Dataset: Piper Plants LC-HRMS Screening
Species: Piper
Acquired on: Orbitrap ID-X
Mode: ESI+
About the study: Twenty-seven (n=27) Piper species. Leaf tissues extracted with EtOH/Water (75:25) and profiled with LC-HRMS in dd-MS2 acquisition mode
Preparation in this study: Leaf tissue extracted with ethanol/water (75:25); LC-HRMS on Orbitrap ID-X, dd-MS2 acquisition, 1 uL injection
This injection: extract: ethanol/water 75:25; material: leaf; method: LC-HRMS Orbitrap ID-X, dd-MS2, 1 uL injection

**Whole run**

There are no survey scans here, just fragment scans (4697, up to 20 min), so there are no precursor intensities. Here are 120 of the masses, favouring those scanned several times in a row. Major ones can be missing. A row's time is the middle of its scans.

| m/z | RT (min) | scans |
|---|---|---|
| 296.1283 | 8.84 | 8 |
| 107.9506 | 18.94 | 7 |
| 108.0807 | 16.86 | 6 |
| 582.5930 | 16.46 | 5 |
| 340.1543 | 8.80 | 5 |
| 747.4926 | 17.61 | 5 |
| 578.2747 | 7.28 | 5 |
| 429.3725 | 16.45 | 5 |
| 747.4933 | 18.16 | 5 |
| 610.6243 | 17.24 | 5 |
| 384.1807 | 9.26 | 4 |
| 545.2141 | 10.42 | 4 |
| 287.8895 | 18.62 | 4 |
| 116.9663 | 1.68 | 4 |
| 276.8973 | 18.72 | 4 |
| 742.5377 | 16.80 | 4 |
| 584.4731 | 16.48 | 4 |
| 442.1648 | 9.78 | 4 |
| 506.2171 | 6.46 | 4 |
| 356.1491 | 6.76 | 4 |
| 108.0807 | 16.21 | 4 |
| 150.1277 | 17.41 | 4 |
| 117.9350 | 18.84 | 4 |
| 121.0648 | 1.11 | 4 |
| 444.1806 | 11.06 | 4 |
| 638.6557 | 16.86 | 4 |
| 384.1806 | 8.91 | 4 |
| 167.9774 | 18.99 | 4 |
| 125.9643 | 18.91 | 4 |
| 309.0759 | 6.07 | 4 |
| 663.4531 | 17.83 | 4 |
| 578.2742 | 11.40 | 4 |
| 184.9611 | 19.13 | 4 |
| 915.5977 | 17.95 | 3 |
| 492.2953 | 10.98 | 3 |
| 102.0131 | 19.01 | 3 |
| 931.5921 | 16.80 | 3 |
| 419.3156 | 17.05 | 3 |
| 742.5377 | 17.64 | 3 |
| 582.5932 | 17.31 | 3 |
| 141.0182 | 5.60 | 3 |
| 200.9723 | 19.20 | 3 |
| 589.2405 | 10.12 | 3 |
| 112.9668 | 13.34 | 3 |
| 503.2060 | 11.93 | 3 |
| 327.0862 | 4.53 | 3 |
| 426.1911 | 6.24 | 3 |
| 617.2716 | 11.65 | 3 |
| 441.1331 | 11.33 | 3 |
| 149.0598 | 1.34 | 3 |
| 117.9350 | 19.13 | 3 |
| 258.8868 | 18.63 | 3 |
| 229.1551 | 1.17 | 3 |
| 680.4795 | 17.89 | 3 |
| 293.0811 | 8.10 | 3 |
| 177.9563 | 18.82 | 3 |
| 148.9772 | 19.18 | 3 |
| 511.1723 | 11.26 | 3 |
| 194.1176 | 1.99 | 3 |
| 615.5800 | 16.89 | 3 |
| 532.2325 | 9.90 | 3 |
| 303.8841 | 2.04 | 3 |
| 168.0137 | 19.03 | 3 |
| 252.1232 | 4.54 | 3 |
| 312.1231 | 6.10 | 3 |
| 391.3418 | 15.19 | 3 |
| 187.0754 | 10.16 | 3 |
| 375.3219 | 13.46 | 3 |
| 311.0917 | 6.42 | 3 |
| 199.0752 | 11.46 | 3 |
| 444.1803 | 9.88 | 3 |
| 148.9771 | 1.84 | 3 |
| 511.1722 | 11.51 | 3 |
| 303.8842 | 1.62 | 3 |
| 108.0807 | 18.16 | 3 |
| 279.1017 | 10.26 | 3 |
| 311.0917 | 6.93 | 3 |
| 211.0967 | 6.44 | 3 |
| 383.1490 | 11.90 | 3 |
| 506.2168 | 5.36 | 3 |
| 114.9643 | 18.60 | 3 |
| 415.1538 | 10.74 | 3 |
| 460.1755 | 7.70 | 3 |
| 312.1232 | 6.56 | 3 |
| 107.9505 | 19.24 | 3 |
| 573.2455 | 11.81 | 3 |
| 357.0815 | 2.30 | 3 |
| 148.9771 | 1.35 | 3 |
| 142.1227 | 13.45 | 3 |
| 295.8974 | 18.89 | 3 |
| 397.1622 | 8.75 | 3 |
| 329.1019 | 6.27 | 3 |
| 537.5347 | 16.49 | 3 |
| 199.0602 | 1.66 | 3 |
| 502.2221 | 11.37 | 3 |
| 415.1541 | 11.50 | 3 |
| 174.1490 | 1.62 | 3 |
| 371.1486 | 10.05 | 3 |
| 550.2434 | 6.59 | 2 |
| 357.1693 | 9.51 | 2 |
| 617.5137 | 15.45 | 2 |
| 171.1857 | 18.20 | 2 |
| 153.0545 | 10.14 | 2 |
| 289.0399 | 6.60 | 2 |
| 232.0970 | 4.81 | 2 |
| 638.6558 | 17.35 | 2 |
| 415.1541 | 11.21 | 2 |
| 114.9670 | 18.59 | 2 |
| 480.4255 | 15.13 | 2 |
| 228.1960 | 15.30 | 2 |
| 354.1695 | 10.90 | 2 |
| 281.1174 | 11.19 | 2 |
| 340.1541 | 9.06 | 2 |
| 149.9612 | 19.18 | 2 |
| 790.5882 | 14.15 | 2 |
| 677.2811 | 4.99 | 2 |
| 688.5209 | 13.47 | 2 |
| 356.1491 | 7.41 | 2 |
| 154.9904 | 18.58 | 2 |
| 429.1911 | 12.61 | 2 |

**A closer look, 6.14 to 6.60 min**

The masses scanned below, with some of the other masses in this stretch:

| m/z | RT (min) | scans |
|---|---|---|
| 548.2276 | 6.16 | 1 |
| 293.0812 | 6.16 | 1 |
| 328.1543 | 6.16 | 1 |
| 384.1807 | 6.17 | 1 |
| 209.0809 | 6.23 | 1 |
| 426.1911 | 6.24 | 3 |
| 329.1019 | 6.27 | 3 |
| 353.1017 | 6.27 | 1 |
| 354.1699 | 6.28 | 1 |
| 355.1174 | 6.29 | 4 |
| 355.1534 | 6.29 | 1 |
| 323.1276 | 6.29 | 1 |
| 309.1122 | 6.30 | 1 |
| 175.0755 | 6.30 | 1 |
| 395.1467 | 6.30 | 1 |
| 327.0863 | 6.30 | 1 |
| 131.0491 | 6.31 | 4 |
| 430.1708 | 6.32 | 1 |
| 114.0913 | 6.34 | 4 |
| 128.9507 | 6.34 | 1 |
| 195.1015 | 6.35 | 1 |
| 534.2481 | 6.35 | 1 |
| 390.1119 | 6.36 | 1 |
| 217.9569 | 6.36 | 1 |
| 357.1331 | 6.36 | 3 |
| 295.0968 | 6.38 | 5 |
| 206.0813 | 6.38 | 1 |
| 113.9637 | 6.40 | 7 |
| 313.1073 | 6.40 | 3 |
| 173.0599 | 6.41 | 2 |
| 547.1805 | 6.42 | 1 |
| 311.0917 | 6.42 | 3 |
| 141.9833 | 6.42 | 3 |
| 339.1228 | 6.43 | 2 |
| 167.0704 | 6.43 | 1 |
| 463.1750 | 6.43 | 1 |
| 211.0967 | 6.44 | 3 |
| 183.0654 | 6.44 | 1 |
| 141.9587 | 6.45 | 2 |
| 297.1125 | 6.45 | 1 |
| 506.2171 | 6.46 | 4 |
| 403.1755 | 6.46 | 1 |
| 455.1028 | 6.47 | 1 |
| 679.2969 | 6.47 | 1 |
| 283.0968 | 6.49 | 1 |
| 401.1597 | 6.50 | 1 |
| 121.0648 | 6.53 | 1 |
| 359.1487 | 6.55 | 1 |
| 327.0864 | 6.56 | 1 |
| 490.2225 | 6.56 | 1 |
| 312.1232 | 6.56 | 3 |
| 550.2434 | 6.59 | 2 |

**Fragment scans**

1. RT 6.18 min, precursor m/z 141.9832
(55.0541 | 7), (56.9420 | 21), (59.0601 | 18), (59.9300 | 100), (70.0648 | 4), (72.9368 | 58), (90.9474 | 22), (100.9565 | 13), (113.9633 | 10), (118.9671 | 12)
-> Likely inorganic or metal-containing ion.

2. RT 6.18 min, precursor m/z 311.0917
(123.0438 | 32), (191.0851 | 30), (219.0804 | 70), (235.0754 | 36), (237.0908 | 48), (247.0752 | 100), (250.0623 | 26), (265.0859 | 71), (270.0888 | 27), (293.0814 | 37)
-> Composition C18H15O5+; not identified further.
Assigned peaks: 123.0438 = C7H7O2+ | 191.0851 = C15H11+ | 219.0804 = C16H11O+ (loss of C2H4O4) | 235.0754 = C16H11O2+ (loss of C2H4O3) | 237.0908 = C16H13O2+ (loss of C2H2O3) | 247.0752 = C17H11O2+ (loss of CH2O2 + H2O) | 250.0623 = C16H10O3+• | 265.0859 = C17H13O3+ (loss of CH2O2) | 270.0888 = C16H14O4+•

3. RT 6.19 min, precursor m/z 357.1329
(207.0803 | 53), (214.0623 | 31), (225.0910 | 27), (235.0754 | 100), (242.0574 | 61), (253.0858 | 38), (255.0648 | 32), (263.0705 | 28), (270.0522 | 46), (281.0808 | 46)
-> Composition C20H21O6+; not identified further.
Assigned peaks: 207.0803 = C15H11O+ | 214.0623 = C13H10O3+• | 225.0910 = C15H13O2+ | 235.0754 = C16H11O2+ | 242.0574 = C14H10O4+• | 253.0858 = C16H13O3+ | 255.0648 = C15H11O4+ | 263.0705 = C17H11O3+ | 270.0522 = C15H10O5+• | 281.0808 = C17H13O4+ (loss of C3H8O2)

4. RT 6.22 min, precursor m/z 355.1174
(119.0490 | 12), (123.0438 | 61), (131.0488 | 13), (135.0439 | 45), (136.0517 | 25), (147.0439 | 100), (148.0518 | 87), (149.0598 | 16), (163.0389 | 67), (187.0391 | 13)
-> Ion C20H19O6+, likely [M+H]+ of C20H18O6; structure open.
Assigned peaks: 119.0490 = C8H7O+ | 123.0438 = C7H7O2+ | 131.0488 = C9H7O+ | 135.0439 = C8H7O2+ | 136.0517 = C8H8O2+• | 147.0439 = C9H7O2+ | 148.0518 = C9H8O2+• | 149.0598 = C9H9O2+ | 163.0389 = C9H7O3+ | 187.0391 = C11H7O3+

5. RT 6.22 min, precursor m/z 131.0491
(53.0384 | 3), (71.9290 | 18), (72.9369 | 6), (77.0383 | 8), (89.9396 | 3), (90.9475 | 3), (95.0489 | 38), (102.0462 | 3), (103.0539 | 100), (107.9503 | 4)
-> Composition C9H7O+; not identified further.
Assigned peaks: 77.0383 = C6H5+ (loss of C3H2O) | 103.0539 = C8H7+ (loss of CO)

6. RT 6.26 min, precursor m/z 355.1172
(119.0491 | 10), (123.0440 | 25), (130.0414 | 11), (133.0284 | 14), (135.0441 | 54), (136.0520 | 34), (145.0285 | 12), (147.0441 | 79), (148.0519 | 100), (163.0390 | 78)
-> Ion C20H19O6+, likely [M+H]+ of C20H18O6; structure open.
Assigned peaks: 119.0491 = C8H7O+ | 123.0440 = C7H7O2+ | 130.0414 = C9H6O+• | 133.0284 = C8H5O2+ | 135.0441 = C8H7O2+ | 136.0520 = C8H8O2+• | 145.0285 = C9H5O2+ | 147.0441 = C9H7O2+ | 148.0519 = C9H8O2+• | 163.0390 = C9H7O3+

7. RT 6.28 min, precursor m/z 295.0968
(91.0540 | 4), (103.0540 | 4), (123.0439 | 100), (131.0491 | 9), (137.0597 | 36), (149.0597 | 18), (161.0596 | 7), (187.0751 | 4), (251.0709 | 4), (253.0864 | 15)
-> Composition C18H15O4+; not identified further.
Assigned peaks: 123.0439 = C7H7O2+ | 131.0491 = C9H7O+ | 137.0597 = C8H9O2+ | 149.0597 = C9H9O2+ | 161.0596 = C10H9O2+ | 187.0751 = C12H11O2+

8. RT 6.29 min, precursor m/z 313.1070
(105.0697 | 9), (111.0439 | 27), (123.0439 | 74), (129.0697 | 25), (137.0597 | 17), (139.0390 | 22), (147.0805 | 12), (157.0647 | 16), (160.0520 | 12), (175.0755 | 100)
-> Ion C18H17O5+, likely [M+H]+ of C18H16O5; structure open.
Assigned peaks: 105.0697 = C8H9+ | 111.0439 = C6H7O2+ | 123.0439 = C7H7O2+ | 129.0697 = C10H9+ | 137.0597 = C8H9O2+ | 139.0390 = C7H7O3+ | 147.0805 = C10H11O+ | 157.0647 = C11H9O+ | 160.0520 = C10H8O2+• | 175.0755 = C11H11O2+

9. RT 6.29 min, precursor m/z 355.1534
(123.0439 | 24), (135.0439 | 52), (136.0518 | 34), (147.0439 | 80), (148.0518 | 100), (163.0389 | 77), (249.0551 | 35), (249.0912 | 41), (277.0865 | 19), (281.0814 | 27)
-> Small ions: 123.0439 C7H7O2+. No confident formula. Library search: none.

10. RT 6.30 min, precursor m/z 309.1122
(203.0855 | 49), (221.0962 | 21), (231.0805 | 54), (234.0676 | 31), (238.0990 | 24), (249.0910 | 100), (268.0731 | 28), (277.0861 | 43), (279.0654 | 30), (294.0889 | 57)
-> Composition C19H17O4+; not identified further.
Assigned peaks: 203.0855 = C16H11+ | 221.0962 = C16H13O+ (loss of C3H4O3) | 231.0805 = C17H11O+ (loss of C2H6O3) | 234.0676 = C16H10O2+• | 238.0990 = C16H14O2+• | 249.0910 = C17H13O2+ (loss of C2H4O2) | 268.0731 = C16H12O4+• | 277.0861 = C18H13O3+ (loss of CH4O) | 279.0654 = C17H11O4+ (loss of C2H6) | 294.0889 = C18H14O4+•

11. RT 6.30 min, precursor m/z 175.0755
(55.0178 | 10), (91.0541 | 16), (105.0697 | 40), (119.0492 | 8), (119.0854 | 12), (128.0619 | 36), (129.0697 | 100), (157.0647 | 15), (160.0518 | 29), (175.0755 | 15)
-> Composition C11H11O2+; not identified further.
Assigned peaks: 55.0178 = C3H3O+ | 91.0541 = C7H7+ (loss of C4H4O2) | 105.0697 = C8H9+ (loss of C3H2O2) | 119.0492 = C8H7O+ (loss of C3H4O) | 119.0854 = C9H11+ (loss of C2O2) | 128.0619 = C10H8+• | 129.0697 = C10H9+ (loss of CH2O2) | 157.0647 = C11H9O+ (loss of H2O) | 160.0518 = C10H8O2+• | 175.0755 = precursor

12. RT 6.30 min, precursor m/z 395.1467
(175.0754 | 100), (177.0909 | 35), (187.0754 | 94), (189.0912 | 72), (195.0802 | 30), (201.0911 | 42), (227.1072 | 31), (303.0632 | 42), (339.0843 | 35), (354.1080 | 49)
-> Best ion formula, uncertain: C21H24NaO6+.
Assigned peaks: 175.0754 = C11H11O2+ | 177.0909 = C11H13O2+ | 187.0754 = C12H11O2+ | 189.0912 = C12H13O2+ | 195.0802 = C14H11O+ | 201.0911 = C13H13O2+ | 227.1072 = C15H15O2+ | 339.0843 = C17H16NaO6+ (loss of C4H8)

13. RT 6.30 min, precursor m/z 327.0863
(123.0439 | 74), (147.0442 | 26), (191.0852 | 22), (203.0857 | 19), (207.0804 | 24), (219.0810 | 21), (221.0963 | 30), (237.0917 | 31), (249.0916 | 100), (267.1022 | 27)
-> Best ion formula, uncertain: C18H15O6+.
Assigned peaks: 123.0439 = C7H7O2+ | 147.0442 = C9H7O2+ | 191.0852 = C15H11+ | 203.0857 = C16H11+ | 207.0804 = C15H11O+ | 219.0810 = C16H11O+ | 221.0963 = C16H13O+

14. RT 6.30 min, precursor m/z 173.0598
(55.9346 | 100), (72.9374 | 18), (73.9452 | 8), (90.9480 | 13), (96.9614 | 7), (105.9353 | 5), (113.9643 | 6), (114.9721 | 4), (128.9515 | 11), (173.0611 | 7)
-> Best ion formula, uncertain: C11H9O2+. The call may need more than this one scan. Much of the strong signal is not assigned to this ion.

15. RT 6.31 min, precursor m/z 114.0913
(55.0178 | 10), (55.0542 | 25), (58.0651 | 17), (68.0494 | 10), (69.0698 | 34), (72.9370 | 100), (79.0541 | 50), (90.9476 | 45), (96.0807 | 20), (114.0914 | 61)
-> Ion C6H12NO+, likely [M+H]+ of C6H11NO; structure open.
Chance of each structure: 0.12 Caprolactam, OC1=NCCCCC1 as [M+H]+ | 0.04 Aminocaproic acid, NCCCCCC(=O)O as [M+H-H2O]+ | 0.04 Leucine, CC(C)CC(N)C(=O)O as [M+H-H2O]+ | 0.03 3-iminohexan-2-one, CCCC(=N)C(C)=O as [M+H]+ | 0.77 none of these
Assigned peaks: 55.0178 = C3H3O+ (loss of C3H9N) | 55.0542 = C4H7+ (loss of C2H5NO) | 58.0651 = C3H8N+ (loss of C3H4O) | 68.0494 = C4H6N+ (loss of C2H6O) | 69.0698 = C5H9+ (loss of CH3NO) | 79.0541 = C6H7+ (loss of H2O + NH3) | 96.0807 = C6H10N+ (loss of H2O) | 114.0914 = precursor

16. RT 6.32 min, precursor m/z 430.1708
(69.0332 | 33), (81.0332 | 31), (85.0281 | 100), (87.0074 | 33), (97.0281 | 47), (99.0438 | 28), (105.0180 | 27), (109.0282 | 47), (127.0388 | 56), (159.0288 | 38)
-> Level 3: related to the [M+NH4]+ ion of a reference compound, Cc1cc(OC2OC(COC(=O)CC(=O)O)C(O)C(O)C2O)c(C(C)C)cc1O, with -H2 (-2.0157 Da). Likely C19H24O10, observed as [M+NH4]+.
Assigned peaks: 69.0332 = C4H5O+ | 81.0332 = C5H5O+ | 85.0281 = C4H5O2+ | 87.0074 = C3H3O3+ | 97.0281 = C5H5O2+ | 99.0438 = C5H7O2+ | 105.0180 = C3H5O4+ | 109.0282 = C6H5O2+ | 127.0388 = C6H7O3+ | 159.0288 = C6H7O5+

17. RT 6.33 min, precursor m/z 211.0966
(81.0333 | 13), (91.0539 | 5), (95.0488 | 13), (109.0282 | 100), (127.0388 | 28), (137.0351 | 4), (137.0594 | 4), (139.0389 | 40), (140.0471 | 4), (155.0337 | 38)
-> Ion C11H15O4+, likely [M+H]+ of C11H14O4; structure open.
Assigned peaks: 81.0333 = C5H5O+ | 91.0539 = C7H7+ | 95.0488 = C6H7O+ | 109.0282 = C6H5O2+ | 127.0388 = C6H7O3+ (loss of C5H8O) | 139.0389 = C7H7O3+ (loss of C4H8O) | 155.0337 = C7H7O4+ (loss of C4H8)

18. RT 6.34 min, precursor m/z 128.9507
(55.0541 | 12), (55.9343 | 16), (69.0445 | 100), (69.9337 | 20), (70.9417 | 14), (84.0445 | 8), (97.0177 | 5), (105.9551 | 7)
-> Best ion formula, uncertain: C2H3Cl2O2+. The call may need more than this one scan. Much of the strong signal is not assigned to this ion.

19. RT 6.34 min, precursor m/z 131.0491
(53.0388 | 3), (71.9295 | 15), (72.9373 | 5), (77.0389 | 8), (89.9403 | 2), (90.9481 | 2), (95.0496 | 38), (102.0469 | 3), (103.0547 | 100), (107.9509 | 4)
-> Composition C9H7O+; not identified further.
Assigned peaks: 77.0389 = C6H5+ (loss of C3H2O) | 103.0547 = C8H7+ (loss of CO)

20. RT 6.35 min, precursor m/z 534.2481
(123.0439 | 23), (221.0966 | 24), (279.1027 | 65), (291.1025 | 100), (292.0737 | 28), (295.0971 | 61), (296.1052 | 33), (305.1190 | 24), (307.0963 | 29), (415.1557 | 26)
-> Small ions: 123.0439 C7H7O2+. No confident formula. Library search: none.

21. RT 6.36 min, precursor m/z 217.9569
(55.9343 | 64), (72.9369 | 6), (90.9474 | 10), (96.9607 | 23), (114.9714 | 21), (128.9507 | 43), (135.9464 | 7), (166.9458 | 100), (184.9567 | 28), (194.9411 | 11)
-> Likely inorganic or metal-containing ion.

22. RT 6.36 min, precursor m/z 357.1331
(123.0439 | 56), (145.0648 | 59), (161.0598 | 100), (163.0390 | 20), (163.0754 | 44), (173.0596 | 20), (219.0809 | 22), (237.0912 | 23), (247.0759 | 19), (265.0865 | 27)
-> Composition C20H21O6+; not identified further.
Assigned peaks: 123.0439 = C7H7O2+ | 145.0648 = C10H9O+ | 161.0598 = C10H9O2+ | 163.0390 = C9H7O3+ | 163.0754 = C10H11O2+ | 173.0596 = C11H9O2+ | 219.0809 = C16H11O+ | 237.0912 = C16H13O2+ | 247.0759 = C17H11O2+

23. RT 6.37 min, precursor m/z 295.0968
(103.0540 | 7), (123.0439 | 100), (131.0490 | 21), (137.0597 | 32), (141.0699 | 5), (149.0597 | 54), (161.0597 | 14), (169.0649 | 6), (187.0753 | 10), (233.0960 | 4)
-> Composition C18H15O4+; not identified further.
Assigned peaks: 103.0540 = C8H7+ | 123.0439 = C7H7O2+ | 131.0490 = C9H7O+ | 137.0597 = C8H9O2+ | 141.0699 = C11H9+ | 149.0597 = C9H9O2+ | 161.0597 = C10H9O2+ | 169.0649 = C12H9O+ | 187.0753 = C12H11O2+ | 233.0960 = C17H13O+ (loss of CH2O3)

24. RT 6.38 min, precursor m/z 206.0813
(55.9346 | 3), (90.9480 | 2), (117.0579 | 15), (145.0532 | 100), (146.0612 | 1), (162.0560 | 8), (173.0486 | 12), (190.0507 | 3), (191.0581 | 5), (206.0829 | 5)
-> Best ion formula, uncertain: C11H12NO3+. The call may need more than this one scan.

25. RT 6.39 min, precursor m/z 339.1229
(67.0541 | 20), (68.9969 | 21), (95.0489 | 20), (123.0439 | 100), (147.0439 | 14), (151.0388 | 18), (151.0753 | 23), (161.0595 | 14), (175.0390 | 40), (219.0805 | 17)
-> Composition C20H19O5+; not identified further.
Assigned peaks: 67.0541 = C5H7+ | 68.9969 = C3HO2+ | 95.0489 = C6H7O+ | 123.0439 = C7H7O2+ | 147.0439 = C9H7O2+ | 151.0388 = C8H7O3+ | 151.0753 = C9H11O2+ | 161.0595 = C10H9O2+ | 175.0390 = C10H7O3+ | 219.0805 = C16H11O+

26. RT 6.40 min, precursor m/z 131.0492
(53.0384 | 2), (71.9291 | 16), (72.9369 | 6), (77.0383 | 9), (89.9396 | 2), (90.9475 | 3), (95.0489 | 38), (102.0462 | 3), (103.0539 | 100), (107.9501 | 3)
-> Composition C9H7O+; not identified further.
Assigned peaks: 77.0383 = C6H5+ (loss of C3H2O) | 103.0539 = C8H7+ (loss of CO)

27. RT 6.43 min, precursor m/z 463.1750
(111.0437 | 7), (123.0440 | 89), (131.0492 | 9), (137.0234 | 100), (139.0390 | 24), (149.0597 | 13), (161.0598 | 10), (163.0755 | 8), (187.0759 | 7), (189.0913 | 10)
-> Best ion formula, uncertain: C27H27O7+.
Assigned peaks: 111.0437 = C6H7O2+ | 123.0440 = C7H7O2+ | 131.0492 = C9H7O+ | 137.0234 = C7H5O3+ | 139.0390 = C7H7O3+ | 149.0597 = C9H9O2+ | 161.0598 = C10H9O2+ | 163.0755 = C10H11O2+ | 187.0759 = C12H11O2+ | 189.0913 = C12H13O2+

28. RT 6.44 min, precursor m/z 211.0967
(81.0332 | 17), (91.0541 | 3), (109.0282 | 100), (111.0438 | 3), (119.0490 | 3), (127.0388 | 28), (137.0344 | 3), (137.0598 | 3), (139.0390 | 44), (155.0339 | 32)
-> Ion C11H15O4+, likely [M+H]+ of C11H14O4; structure open.
Assigned peaks: 81.0332 = C5H5O+ | 109.0282 = C6H5O2+ | 127.0388 = C6H7O3+ (loss of C5H8O) | 139.0390 = C7H7O3+ (loss of C4H8O) | 155.0339 = C7H7O4+ (loss of C4H8)

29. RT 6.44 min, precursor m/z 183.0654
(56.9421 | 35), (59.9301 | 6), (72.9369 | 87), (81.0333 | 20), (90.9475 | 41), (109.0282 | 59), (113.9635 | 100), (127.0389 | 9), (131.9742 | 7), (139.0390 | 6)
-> Ion C9H11O4+, likely [M+H]+ of C9H10O4; structure open. Much of the strong signal is not assigned to this ion.

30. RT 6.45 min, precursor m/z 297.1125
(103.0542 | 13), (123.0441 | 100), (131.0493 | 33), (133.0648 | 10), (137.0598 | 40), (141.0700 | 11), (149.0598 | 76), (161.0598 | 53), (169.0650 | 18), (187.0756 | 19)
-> Composition C18H17O4+; not identified further.
Assigned peaks: 103.0542 = C8H7+ | 123.0441 = C7H7O2+ | 131.0493 = C9H7O+ | 133.0648 = C9H9O+ | 137.0598 = C8H9O2+ | 141.0700 = C11H9+ | 149.0598 = C9H9O2+ | 161.0598 = C10H9O2+ | 169.0650 = C12H9O+ | 187.0756 = C12H11O2+

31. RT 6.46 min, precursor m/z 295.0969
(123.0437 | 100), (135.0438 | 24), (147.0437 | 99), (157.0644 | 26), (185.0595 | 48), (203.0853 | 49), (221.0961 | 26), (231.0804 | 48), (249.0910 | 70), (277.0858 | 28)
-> Composition C18H15O4+; not identified further.
Assigned peaks: 123.0437 = C7H7O2+ | 135.0438 = C8H7O2+ | 147.0437 = C9H7O2+ | 157.0644 = C11H9O+ | 185.0595 = C12H9O2+ | 203.0853 = C16H11+ (loss of C2H4O4) | 221.0961 = C16H13O+ (loss of C2H2O3) | 231.0804 = C17H11O+ (loss of CH2O2 + H2O) | 249.0910 = C17H13O2+ (loss of CH2O2) | 277.0858 = C18H13O3+ (loss of H2O)

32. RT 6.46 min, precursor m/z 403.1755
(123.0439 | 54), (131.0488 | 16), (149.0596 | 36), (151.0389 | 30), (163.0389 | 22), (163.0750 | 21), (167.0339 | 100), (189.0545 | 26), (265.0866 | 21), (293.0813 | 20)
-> Ion C22H27O7+, likely [M+H]+ of C22H26O7; structure open.
Assigned peaks: 123.0439 = C7H7O2+ | 131.0488 = C9H7O+ | 149.0596 = C9H9O2+ | 151.0389 = C8H7O3+ | 163.0389 = C9H7O3+ | 163.0750 = C10H11O2+ | 167.0339 = C8H7O4+ | 189.0545 = C11H9O3+

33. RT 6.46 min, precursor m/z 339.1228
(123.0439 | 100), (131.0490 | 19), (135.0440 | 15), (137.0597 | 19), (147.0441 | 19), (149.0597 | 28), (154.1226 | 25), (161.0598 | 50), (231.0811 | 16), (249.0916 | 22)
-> Composition C20H19O5+; not identified further.
Assigned peaks: 123.0439 = C7H7O2+ | 131.0490 = C9H7O+ | 135.0440 = C8H7O2+ | 137.0597 = C8H9O2+ | 147.0441 = C9H7O2+ | 149.0597 = C9H9O2+ | 161.0598 = C10H9O2+

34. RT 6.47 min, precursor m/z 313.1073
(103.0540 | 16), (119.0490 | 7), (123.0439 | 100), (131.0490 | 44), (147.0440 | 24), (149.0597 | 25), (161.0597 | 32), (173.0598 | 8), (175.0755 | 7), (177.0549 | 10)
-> Ion C18H17O5+, likely [M+H]+ of C18H16O5; structure open.
Assigned peaks: 103.0540 = C8H7+ | 119.0490 = C8H7O+ | 123.0439 = C7H7O2+ | 131.0490 = C9H7O+ | 147.0440 = C9H7O2+ | 149.0597 = C9H9O2+ | 161.0597 = C10H9O2+ | 173.0598 = C11H9O2+ | 175.0755 = C11H11O2+ | 177.0549 = C10H9O3+

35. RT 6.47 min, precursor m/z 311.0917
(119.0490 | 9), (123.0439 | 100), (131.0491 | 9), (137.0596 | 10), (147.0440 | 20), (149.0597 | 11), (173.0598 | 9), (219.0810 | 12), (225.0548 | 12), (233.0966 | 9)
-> Composition C18H15O5+; not identified further.
Assigned peaks: 119.0490 = C8H7O+ | 123.0439 = C7H7O2+ | 131.0491 = C9H7O+ | 137.0596 = C8H9O2+ | 147.0440 = C9H7O2+ | 149.0597 = C9H9O2+ | 173.0598 = C11H9O2+ | 225.0548 = C14H9O3+ (loss of C4H6O2) | 233.0966 = C17H13O+ (loss of CH2O4)

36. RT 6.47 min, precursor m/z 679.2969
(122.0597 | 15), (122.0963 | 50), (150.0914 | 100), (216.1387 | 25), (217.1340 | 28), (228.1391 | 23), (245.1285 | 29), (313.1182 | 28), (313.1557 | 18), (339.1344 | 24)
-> Best ion formula, uncertain: C35H43N4O10+. This ion alone may not settle the call.
Assigned peaks: 122.0597 = C7H8NO+ | 122.0963 = C8H12N+ | 150.0914 = C9H12NO+ | 216.1387 = C14H18NO+ | 217.1340 = C13H17N2O+ | 245.1285 = C14H17N2O2+ | 313.1182 = C17H17N2O4+ | 313.1557 = C21H19N3+•

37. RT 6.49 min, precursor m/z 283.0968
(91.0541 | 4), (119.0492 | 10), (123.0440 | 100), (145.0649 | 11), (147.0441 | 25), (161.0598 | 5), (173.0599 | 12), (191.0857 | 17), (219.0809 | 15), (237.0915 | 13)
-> Composition C17H15O4+; not identified further.
Assigned peaks: 91.0541 = C7H7+ | 119.0492 = C8H7O+ | 123.0440 = C7H7O2+ | 145.0649 = C10H9O+ | 147.0441 = C9H7O2+ | 161.0598 = C10H9O2+ | 173.0599 = C11H9O2+ | 191.0857 = C15H11+ (loss of C2H4O4) | 219.0809 = C16H11O+ (loss of CH2O2 + H2O) | 237.0915 = C16H13O2+ (loss of CH2O2)

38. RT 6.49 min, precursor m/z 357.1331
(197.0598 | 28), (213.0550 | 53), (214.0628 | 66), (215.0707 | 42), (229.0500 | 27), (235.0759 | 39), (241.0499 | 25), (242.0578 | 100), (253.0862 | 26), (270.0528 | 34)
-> Composition C20H21O6+; not identified further.
Assigned peaks: 197.0598 = C13H9O2+ | 213.0550 = C13H9O3+ | 214.0628 = C13H10O3+• | 215.0707 = C13H11O3+ | 229.0500 = C13H9O4+ | 241.0499 = C14H9O4+ | 242.0578 = C14H10O4+• | 253.0862 = C16H13O3+

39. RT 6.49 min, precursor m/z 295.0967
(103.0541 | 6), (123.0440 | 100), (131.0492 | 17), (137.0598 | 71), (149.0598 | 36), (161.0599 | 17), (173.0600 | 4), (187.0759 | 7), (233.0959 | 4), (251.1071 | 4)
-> Composition C18H15O4+; not identified further.
Assigned peaks: 103.0541 = C8H7+ | 123.0440 = C7H7O2+ | 131.0492 = C9H7O+ | 137.0598 = C8H9O2+ | 149.0598 = C9H9O2+ | 161.0599 = C10H9O2+ | 173.0600 = C11H9O2+ | 187.0759 = C12H11O2+ | 233.0959 = C17H13O+ (loss of CH2O3)

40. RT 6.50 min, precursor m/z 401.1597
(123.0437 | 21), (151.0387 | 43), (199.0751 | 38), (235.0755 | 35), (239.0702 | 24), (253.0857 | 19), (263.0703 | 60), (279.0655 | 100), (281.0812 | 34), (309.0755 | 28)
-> Best ion formula, uncertain: C22H25O7+.
Assigned peaks: 123.0437 = C7H7O2+ | 151.0387 = C8H7O3+ | 199.0751 = C13H11O2+ | 235.0755 = C16H11O2+ | 239.0702 = C15H11O3+ | 253.0857 = C16H13O3+ | 281.0812 = C17H13O4+

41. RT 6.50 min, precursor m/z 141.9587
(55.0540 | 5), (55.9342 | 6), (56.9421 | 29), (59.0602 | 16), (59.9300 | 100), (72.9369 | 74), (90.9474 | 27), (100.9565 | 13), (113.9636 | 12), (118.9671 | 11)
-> Likely inorganic or metal-containing ion.

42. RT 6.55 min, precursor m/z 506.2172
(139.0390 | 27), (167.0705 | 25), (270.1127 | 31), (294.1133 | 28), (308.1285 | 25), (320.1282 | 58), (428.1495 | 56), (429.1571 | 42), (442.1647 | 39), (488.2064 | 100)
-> Precursor loses H2O to 488.2064. Small ions: 139.0390 C7H7O3+. Tentative formulas, best first: C24H37NNaO7S+ 0.16. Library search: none.

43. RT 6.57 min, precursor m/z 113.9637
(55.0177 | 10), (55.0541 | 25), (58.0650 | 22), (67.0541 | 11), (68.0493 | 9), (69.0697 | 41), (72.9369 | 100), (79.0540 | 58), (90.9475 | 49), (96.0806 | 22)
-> Probably not a sample metabolite as such: iron adduct ion, FeC2H4NO+. A better scan would help confirm this.

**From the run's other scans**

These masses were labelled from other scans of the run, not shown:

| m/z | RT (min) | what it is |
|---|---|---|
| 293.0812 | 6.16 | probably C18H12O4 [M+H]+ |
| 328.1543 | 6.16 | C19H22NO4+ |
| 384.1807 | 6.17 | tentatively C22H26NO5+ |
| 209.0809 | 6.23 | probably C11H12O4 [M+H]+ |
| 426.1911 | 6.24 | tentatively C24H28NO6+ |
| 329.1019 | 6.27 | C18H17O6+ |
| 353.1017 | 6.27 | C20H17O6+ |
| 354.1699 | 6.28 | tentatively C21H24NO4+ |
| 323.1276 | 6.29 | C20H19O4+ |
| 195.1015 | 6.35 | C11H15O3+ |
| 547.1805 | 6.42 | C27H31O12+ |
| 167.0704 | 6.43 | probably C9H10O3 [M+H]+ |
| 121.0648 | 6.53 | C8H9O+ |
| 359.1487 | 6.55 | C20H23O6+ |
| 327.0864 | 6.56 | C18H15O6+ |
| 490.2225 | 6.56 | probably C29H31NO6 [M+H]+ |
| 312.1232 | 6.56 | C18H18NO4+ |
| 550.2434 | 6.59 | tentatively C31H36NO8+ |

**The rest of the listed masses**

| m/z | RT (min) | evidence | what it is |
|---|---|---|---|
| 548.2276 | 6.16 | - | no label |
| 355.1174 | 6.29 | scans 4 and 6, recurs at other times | probably C20H18O6 [M+H]+ (perhaps background, or a peak's tail) |
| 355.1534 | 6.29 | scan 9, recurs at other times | no label (perhaps background, or a peak's tail) |
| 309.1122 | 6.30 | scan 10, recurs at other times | C19H17O4+ (perhaps background, or a peak's tail) |
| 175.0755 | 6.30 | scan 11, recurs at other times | C11H11O2+ (perhaps background, or a peak's tail) |
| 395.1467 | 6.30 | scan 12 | tentatively C21H24NaO6+ |
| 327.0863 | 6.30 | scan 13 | tentatively C18H15O6+ |
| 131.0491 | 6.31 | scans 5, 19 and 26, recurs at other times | C9H7O+ (perhaps background, or a peak's tail) |
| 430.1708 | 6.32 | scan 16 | probably C19H24O10 [M+NH4]+ |
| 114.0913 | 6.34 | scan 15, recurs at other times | probably C6H11NO [M+H]+ (perhaps background, or a peak's tail) |
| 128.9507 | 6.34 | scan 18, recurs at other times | tentatively C2H3Cl2O2+ (the spectrum may be mixed) (perhaps background, or a peak's tail) |
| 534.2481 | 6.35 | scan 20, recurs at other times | no label (perhaps background, or a peak's tail) |
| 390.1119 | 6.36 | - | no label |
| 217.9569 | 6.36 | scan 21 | probably an inorganic or metal-containing ion |
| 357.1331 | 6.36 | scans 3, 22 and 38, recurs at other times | C20H21O6+ (perhaps background, or a peak's tail) |
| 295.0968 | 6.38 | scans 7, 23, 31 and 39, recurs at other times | C18H15O4+ (perhaps background, or a peak's tail) |
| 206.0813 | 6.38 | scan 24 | tentatively C11H12NO3+ |
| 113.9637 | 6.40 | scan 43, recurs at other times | probably an iron adduct ion (perhaps background, or a peak's tail) |
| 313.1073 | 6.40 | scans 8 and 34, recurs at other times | probably C18H16O5 [M+H]+ (perhaps background, or a peak's tail) |
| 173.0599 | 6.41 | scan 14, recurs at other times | tentatively C11H9O2+ (the spectrum may be mixed) (perhaps background, or a peak's tail) |
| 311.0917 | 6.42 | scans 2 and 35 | C18H15O5+ |
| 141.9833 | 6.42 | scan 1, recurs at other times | probably an inorganic or metal-containing ion (perhaps background, or a peak's tail) |
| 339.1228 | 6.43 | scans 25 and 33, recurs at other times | C20H19O5+ (perhaps background, or a peak's tail) |
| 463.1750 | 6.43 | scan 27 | tentatively C27H27O7+ |
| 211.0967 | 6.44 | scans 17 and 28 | probably C11H14O4 [M+H]+ |
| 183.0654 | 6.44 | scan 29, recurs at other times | probably C9H10O4 [M+H]+ (the spectrum may be mixed) (perhaps background, or a peak's tail) |
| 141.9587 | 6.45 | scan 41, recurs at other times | probably an inorganic or metal-containing ion (perhaps background, or a peak's tail) |
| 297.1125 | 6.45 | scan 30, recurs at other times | C18H17O4+ (perhaps background, or a peak's tail) |
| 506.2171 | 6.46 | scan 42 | no label |
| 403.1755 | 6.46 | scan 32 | probably C22H26O7 [M+H]+ |
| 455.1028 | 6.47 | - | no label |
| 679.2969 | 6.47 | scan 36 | tentatively C35H43N4O10+ |
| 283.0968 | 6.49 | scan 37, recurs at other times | C17H15O4+ (perhaps background, or a peak's tail) |
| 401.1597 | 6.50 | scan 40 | tentatively C22H25O7+ |